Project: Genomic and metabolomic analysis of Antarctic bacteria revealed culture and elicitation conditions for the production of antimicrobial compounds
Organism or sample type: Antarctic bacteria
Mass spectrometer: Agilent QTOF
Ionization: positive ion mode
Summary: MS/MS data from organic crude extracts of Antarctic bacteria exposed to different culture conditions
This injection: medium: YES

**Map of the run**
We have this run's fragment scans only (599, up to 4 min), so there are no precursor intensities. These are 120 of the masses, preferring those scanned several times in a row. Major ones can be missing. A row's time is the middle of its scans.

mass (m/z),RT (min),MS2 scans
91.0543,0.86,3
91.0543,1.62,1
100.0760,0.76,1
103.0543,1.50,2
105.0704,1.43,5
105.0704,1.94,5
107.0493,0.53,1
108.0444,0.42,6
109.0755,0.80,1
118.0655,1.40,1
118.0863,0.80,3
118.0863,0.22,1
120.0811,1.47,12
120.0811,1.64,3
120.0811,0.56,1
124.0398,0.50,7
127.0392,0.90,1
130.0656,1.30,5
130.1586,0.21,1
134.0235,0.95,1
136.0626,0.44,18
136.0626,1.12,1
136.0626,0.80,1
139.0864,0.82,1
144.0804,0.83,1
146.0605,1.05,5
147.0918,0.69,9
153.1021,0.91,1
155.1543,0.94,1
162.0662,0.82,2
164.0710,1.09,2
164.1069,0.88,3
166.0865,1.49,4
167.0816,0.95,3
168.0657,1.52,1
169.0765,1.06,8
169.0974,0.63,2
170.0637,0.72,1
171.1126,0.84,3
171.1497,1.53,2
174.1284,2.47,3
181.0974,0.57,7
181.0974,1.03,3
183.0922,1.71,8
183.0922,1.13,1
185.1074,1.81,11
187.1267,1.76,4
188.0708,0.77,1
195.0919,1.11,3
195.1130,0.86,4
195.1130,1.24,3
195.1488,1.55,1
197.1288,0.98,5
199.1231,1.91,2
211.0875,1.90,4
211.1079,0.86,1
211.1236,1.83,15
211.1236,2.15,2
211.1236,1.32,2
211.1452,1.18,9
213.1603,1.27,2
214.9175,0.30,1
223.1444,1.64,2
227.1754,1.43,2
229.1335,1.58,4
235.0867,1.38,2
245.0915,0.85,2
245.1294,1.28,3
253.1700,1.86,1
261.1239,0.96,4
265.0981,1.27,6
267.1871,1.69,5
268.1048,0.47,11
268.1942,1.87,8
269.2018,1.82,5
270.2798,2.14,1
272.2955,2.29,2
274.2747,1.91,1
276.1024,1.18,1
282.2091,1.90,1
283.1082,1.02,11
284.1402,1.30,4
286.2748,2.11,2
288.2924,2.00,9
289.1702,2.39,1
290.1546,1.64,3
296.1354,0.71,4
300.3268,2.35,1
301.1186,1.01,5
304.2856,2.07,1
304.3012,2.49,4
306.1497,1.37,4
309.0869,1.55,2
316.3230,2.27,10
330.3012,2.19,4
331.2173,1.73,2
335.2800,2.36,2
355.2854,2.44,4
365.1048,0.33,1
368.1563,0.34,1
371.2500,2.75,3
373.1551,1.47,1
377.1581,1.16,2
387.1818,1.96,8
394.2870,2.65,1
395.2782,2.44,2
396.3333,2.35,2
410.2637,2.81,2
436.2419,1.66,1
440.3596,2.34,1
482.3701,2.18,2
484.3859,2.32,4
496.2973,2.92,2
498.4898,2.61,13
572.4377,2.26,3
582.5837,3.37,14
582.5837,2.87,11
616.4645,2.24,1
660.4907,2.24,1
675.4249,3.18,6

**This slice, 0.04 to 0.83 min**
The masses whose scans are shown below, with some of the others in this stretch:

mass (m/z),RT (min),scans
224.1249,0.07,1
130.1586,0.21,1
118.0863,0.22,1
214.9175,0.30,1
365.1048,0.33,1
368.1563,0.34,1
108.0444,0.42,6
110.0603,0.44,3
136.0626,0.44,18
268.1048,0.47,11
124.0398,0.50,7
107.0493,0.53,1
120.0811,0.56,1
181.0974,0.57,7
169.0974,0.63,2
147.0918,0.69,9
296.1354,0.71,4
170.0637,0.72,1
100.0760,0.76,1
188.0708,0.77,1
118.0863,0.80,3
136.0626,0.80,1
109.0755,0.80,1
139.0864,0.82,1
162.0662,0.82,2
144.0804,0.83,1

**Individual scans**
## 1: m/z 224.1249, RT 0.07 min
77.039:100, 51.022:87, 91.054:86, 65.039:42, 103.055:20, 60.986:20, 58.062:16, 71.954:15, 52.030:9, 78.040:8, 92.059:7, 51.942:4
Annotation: Ion formula probably C12H18NO3+. This scan alone may not settle the call. (p = 0.87).
Peak assignments: m/z 103.055 C8H7+; m/z 91.054 C7H7+; m/z 77.039 C6H5+; m/z 65.039 C5H5+; m/z 51.022 C4H3+

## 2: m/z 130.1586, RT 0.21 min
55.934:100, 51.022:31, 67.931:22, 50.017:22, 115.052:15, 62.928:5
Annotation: Ion formula probably C8H20N+. This scan alone may not settle the call. Much of the strong signal is not assigned to this ion.

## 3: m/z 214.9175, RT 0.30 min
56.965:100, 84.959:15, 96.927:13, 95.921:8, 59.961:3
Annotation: Likely inorganic or metal-containing ion. (p = 0.80)

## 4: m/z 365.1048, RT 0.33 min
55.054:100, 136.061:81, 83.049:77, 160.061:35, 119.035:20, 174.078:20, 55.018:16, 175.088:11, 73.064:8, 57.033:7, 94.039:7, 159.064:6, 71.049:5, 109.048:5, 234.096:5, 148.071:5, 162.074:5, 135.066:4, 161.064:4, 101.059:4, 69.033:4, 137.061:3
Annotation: Fragments with one fitting formula: 57.033 C3H5O+, 55.054 C4H7+, 55.018 C3H3O+.

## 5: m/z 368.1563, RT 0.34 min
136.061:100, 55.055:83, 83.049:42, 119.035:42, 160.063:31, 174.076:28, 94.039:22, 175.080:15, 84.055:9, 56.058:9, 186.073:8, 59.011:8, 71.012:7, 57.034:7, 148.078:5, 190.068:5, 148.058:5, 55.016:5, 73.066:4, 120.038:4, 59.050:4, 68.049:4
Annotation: Ion formula probably C15H22N5O6+. (p = 0.63).
Peak assignments: m/z 94.039 C4H4N3+; m/z 84.055 C3H6N3+; m/z 83.049 C5H7O+; m/z 73.066 C4H9O+; m/z 71.012 C3H3O2+; m/z 57.034 C3H5O+; m/z 55.055 C4H7+

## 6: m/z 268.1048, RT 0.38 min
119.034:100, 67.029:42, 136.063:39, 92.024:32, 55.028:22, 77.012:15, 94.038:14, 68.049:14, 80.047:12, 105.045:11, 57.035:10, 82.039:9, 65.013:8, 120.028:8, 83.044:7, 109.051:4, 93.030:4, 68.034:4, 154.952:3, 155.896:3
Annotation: Likely Adenosine, Nc1ncnc2c1ncn2C1OC(CO)C(O)C1O (C10H13N5O4, [M+H]+). (p = 0.77). Class: Purine nucleosides.
Peak assignments: m/z 120.028 C3H6NO4+; m/z 109.051 C4H5N4+; m/z 105.045 C6H5N2+; m/z 92.024 C4H2N3+; m/z 82.039 C3H4N3+; m/z 77.012 C4HN2+; m/z 68.049 C4H6N+; m/z 67.029 C3H3N2+; m/z 65.013 C3HN2+; m/z 55.028 C2H3N2+
Structure candidates for C10H13N5O4 [M+H]+, most likely first: Adenosine, Nc1ncnc2c1ncn2C1OC(CO)C(O)C1O: 0.77; none of these: 0.23

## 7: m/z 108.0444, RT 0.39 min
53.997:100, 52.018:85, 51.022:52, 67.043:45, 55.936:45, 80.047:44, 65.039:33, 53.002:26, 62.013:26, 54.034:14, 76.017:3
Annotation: Ion formula probably C6H6NO+. (p = 0.69).
Peak assignments: m/z 65.039 C5H5+; m/z 54.034 C3H4N+; m/z 53.997 C2NO+; m/z 53.002 C3HO+; m/z 52.018 C3H2N+; m/z 51.022 C4H3+
Structure candidates for C6H5NO [M+H]+, most likely first: C=CC1=NC(=O)C=C1 (in silico): 0.08; 5-methylidenepyridin-2-one, C=C1C=CC(=O)N=C1: 0.07; 3-methylidenepyridin-2-one, C=C1C=CC=NC1=O: 0.04; none of these: 0.81

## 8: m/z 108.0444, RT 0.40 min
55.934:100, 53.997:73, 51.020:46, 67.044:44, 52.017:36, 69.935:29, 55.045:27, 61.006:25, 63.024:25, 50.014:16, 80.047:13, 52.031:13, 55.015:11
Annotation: Ion formula C6H6NO+; adduct and structure open. This scan alone may not settle the call. Much of the strong signal is not assigned to this ion.

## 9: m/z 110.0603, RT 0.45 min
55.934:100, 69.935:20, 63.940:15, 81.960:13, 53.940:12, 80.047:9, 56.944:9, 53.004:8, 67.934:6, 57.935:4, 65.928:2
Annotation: Ion formula probably C6H8NO+. Much of the strong signal is not assigned to this ion.

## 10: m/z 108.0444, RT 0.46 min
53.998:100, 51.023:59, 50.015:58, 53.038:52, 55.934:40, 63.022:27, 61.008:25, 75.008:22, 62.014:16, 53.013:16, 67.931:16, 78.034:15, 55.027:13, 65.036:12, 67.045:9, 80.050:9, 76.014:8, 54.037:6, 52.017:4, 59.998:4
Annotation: Likely formula C6H5NO ([M+H]+, ion C6H6NO+). (p = 0.89).
Peak assignments: m/z 80.050 C5H6N+; m/z 78.034 C5H4N+; m/z 63.022 C5H3+; m/z 53.998 C2NO+; m/z 53.038 C4H5+; m/z 51.023 C4H3+

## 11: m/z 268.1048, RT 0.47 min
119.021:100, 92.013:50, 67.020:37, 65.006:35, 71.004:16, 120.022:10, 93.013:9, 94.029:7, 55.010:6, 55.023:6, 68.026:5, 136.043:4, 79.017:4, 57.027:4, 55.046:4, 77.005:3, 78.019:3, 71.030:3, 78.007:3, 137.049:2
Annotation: Likely Adenosine, Nc1ncnc2c1ncn2C1OC(CO)C(O)C1O (C10H13N5O4, [M+H]+). (p = 0.74). Class: Purine nucleosides. This scan alone may not settle the call.
Peak assignments: m/z 94.029 C5H4NO+; m/z 79.017 C5H3O+
Structure candidates for C10H13N5O4 [M+H]+, most likely first: Adenosine, Nc1ncnc2c1ncn2C1OC(CO)C(O)C1O: 0.74; none of these: 0.26

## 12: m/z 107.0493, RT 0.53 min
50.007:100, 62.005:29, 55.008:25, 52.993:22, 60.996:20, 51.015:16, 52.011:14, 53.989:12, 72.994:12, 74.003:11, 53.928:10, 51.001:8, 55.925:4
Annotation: Ion formula probably C7H7O+. This scan alone may not settle the call. Much of the strong signal is not assigned to this ion.

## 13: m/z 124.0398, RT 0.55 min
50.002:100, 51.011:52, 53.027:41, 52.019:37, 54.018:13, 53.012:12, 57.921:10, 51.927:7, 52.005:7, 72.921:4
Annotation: Likely formula C6H5NO2 ([M+H]+, ion C6H6NO2+). This scan alone may not settle the call. (p = 0.76).
Peak assignments: m/z 52.019 C3H2N+; m/z 50.002 C3N+
Structure candidates for C6H5NO2 [M+H]+, most likely first: Picolinic acid, O=C(O)c1ccccn1: 0.34; nicotinic acid, O=C(O)c1cccnc1: 0.10; Nitrobenzene, O=[N+]([O-])c1ccccc1: 0.03; none of these: 0.53

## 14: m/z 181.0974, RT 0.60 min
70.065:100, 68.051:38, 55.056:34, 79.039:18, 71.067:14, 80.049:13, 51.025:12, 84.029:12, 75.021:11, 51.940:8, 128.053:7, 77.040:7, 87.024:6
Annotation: Ion formula probably C9H13N2O2+. (p = 0.63).
Peak assignments: m/z 80.049 C5H6N+; m/z 70.065 C4H8N+; m/z 55.056 C4H7+

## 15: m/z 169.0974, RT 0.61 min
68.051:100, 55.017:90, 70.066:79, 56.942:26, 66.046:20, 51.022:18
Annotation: Ion formula probably C8H13N2O2+. (p = 0.52).
Peak assignments: m/z 70.066 C4H8N+; m/z 55.017 C3H3O+; m/z 51.022 C4H3+

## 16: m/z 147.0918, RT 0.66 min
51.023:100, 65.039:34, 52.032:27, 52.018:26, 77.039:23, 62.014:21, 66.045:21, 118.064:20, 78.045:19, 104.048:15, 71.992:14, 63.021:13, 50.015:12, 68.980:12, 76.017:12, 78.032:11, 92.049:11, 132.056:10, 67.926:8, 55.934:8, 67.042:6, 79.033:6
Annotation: Likely formula C9H10N2 ([M+H]+, ion C9H11N2+). (p = 0.85).
Peak assignments: m/z 118.064 C8H8N+; m/z 104.048 C7H6N+; m/z 92.049 C6H6N+; m/z 78.032 C5H4N+; m/z 77.039 C6H5+; m/z 65.039 C5H5+; m/z 63.021 C5H3+; m/z 52.018 C3H2N+; m/z 51.023 C4H3+
Structure candidates for C9H10N2 [M+H]+, most likely first: Dimethylbenzimidazole, Cc1cc2nc[nH]c2cc1C: 0.44; 1,3-Dimethylpyrrolo[1,2-a]pyrazine, Cc1cn2cccc2c(C)n1: 0.07; none of these: 0.49

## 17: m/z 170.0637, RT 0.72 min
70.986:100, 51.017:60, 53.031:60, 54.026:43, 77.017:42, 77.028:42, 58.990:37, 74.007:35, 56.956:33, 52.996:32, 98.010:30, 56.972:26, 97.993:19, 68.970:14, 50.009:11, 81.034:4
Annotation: Ion formula probably C8H12NOS+. This scan alone may not settle the call. Much of the strong signal is not assigned to this ion.

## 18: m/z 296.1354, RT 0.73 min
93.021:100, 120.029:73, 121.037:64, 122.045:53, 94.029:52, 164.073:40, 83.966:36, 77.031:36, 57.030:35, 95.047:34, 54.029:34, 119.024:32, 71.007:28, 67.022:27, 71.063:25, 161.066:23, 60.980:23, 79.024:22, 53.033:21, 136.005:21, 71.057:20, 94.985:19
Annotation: Ion formula C12H18N5O4+; adduct and structure open. This scan alone may not settle the call.

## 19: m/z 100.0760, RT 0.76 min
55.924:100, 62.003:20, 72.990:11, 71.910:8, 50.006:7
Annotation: Ion formula probably C5H10NO+. This scan alone may not settle the call. Much of the strong signal is not assigned to this ion.

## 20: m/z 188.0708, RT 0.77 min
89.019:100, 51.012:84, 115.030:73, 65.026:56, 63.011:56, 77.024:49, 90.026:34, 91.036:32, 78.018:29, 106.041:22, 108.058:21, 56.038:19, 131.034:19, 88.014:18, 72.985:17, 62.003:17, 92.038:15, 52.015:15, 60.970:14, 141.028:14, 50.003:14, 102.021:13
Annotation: Ion formula C11H10NO2+; adduct and structure open. This scan alone may not settle the call. Much of the strong signal is not assigned to this ion.

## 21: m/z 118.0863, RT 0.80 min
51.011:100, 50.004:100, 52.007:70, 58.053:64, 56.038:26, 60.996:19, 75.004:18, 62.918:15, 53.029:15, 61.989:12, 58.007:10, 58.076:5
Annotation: Ion formula probably C5H12NO2+. This scan alone may not settle the call. Much of the strong signal is not assigned to this ion.

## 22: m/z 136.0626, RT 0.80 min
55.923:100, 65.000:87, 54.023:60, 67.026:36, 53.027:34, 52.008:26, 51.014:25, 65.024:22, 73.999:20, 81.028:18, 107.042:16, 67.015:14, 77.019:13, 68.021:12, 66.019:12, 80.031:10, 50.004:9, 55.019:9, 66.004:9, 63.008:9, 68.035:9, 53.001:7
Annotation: Ion formula probably C5H6N5+. This scan alone may not settle the call. Much of the strong signal is not assigned to this ion.

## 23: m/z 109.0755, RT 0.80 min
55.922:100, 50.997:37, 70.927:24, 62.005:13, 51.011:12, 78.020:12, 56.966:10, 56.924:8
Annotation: Ion formula probably C6H9N2+. Much of the strong signal is not assigned to this ion.

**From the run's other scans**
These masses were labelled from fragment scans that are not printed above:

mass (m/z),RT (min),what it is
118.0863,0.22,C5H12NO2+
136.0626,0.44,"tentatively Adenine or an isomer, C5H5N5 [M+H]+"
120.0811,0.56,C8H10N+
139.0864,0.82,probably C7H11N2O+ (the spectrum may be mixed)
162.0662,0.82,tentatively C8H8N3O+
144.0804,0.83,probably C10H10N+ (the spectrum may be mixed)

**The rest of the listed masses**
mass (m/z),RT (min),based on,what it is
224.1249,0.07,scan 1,tentatively C12H18NO3+
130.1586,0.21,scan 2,tentatively C8H20N+ (the spectrum may be mixed)
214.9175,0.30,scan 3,probably an inorganic or metal-containing ion
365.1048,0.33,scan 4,unlabelled
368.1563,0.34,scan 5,tentatively C15H22N5O6+
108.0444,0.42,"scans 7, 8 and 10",probably C6H5NO [M+H]+
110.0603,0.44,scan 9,tentatively C6H8NO+ (the spectrum may be mixed)
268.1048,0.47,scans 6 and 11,"likely Adenosine, C10H13N5O4 [M+H]+"
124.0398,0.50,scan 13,probably C6H5NO2 [M+H]+
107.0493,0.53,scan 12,tentatively C7H7O+ (the spectrum may be mixed)
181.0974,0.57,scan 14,tentatively C9H13N2O2+
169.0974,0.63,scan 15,tentatively C8H13N2O2+
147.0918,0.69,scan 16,probably C9H10N2 [M+H]+
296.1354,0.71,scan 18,probably C12H18N5O4+
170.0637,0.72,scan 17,tentatively C8H12NOS+ (the spectrum may be mixed)
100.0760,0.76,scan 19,tentatively C5H10NO+ (the spectrum may be mixed)
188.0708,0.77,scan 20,probably C11H10NO2+ (the spectrum may be mixed)
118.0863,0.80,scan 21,tentatively C5H12NO2+ (the spectrum may be mixed)
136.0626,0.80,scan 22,tentatively C5H6N5+ (the spectrum may be mixed)
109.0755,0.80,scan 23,tentatively C6H9N2+ (the spectrum may be mixed)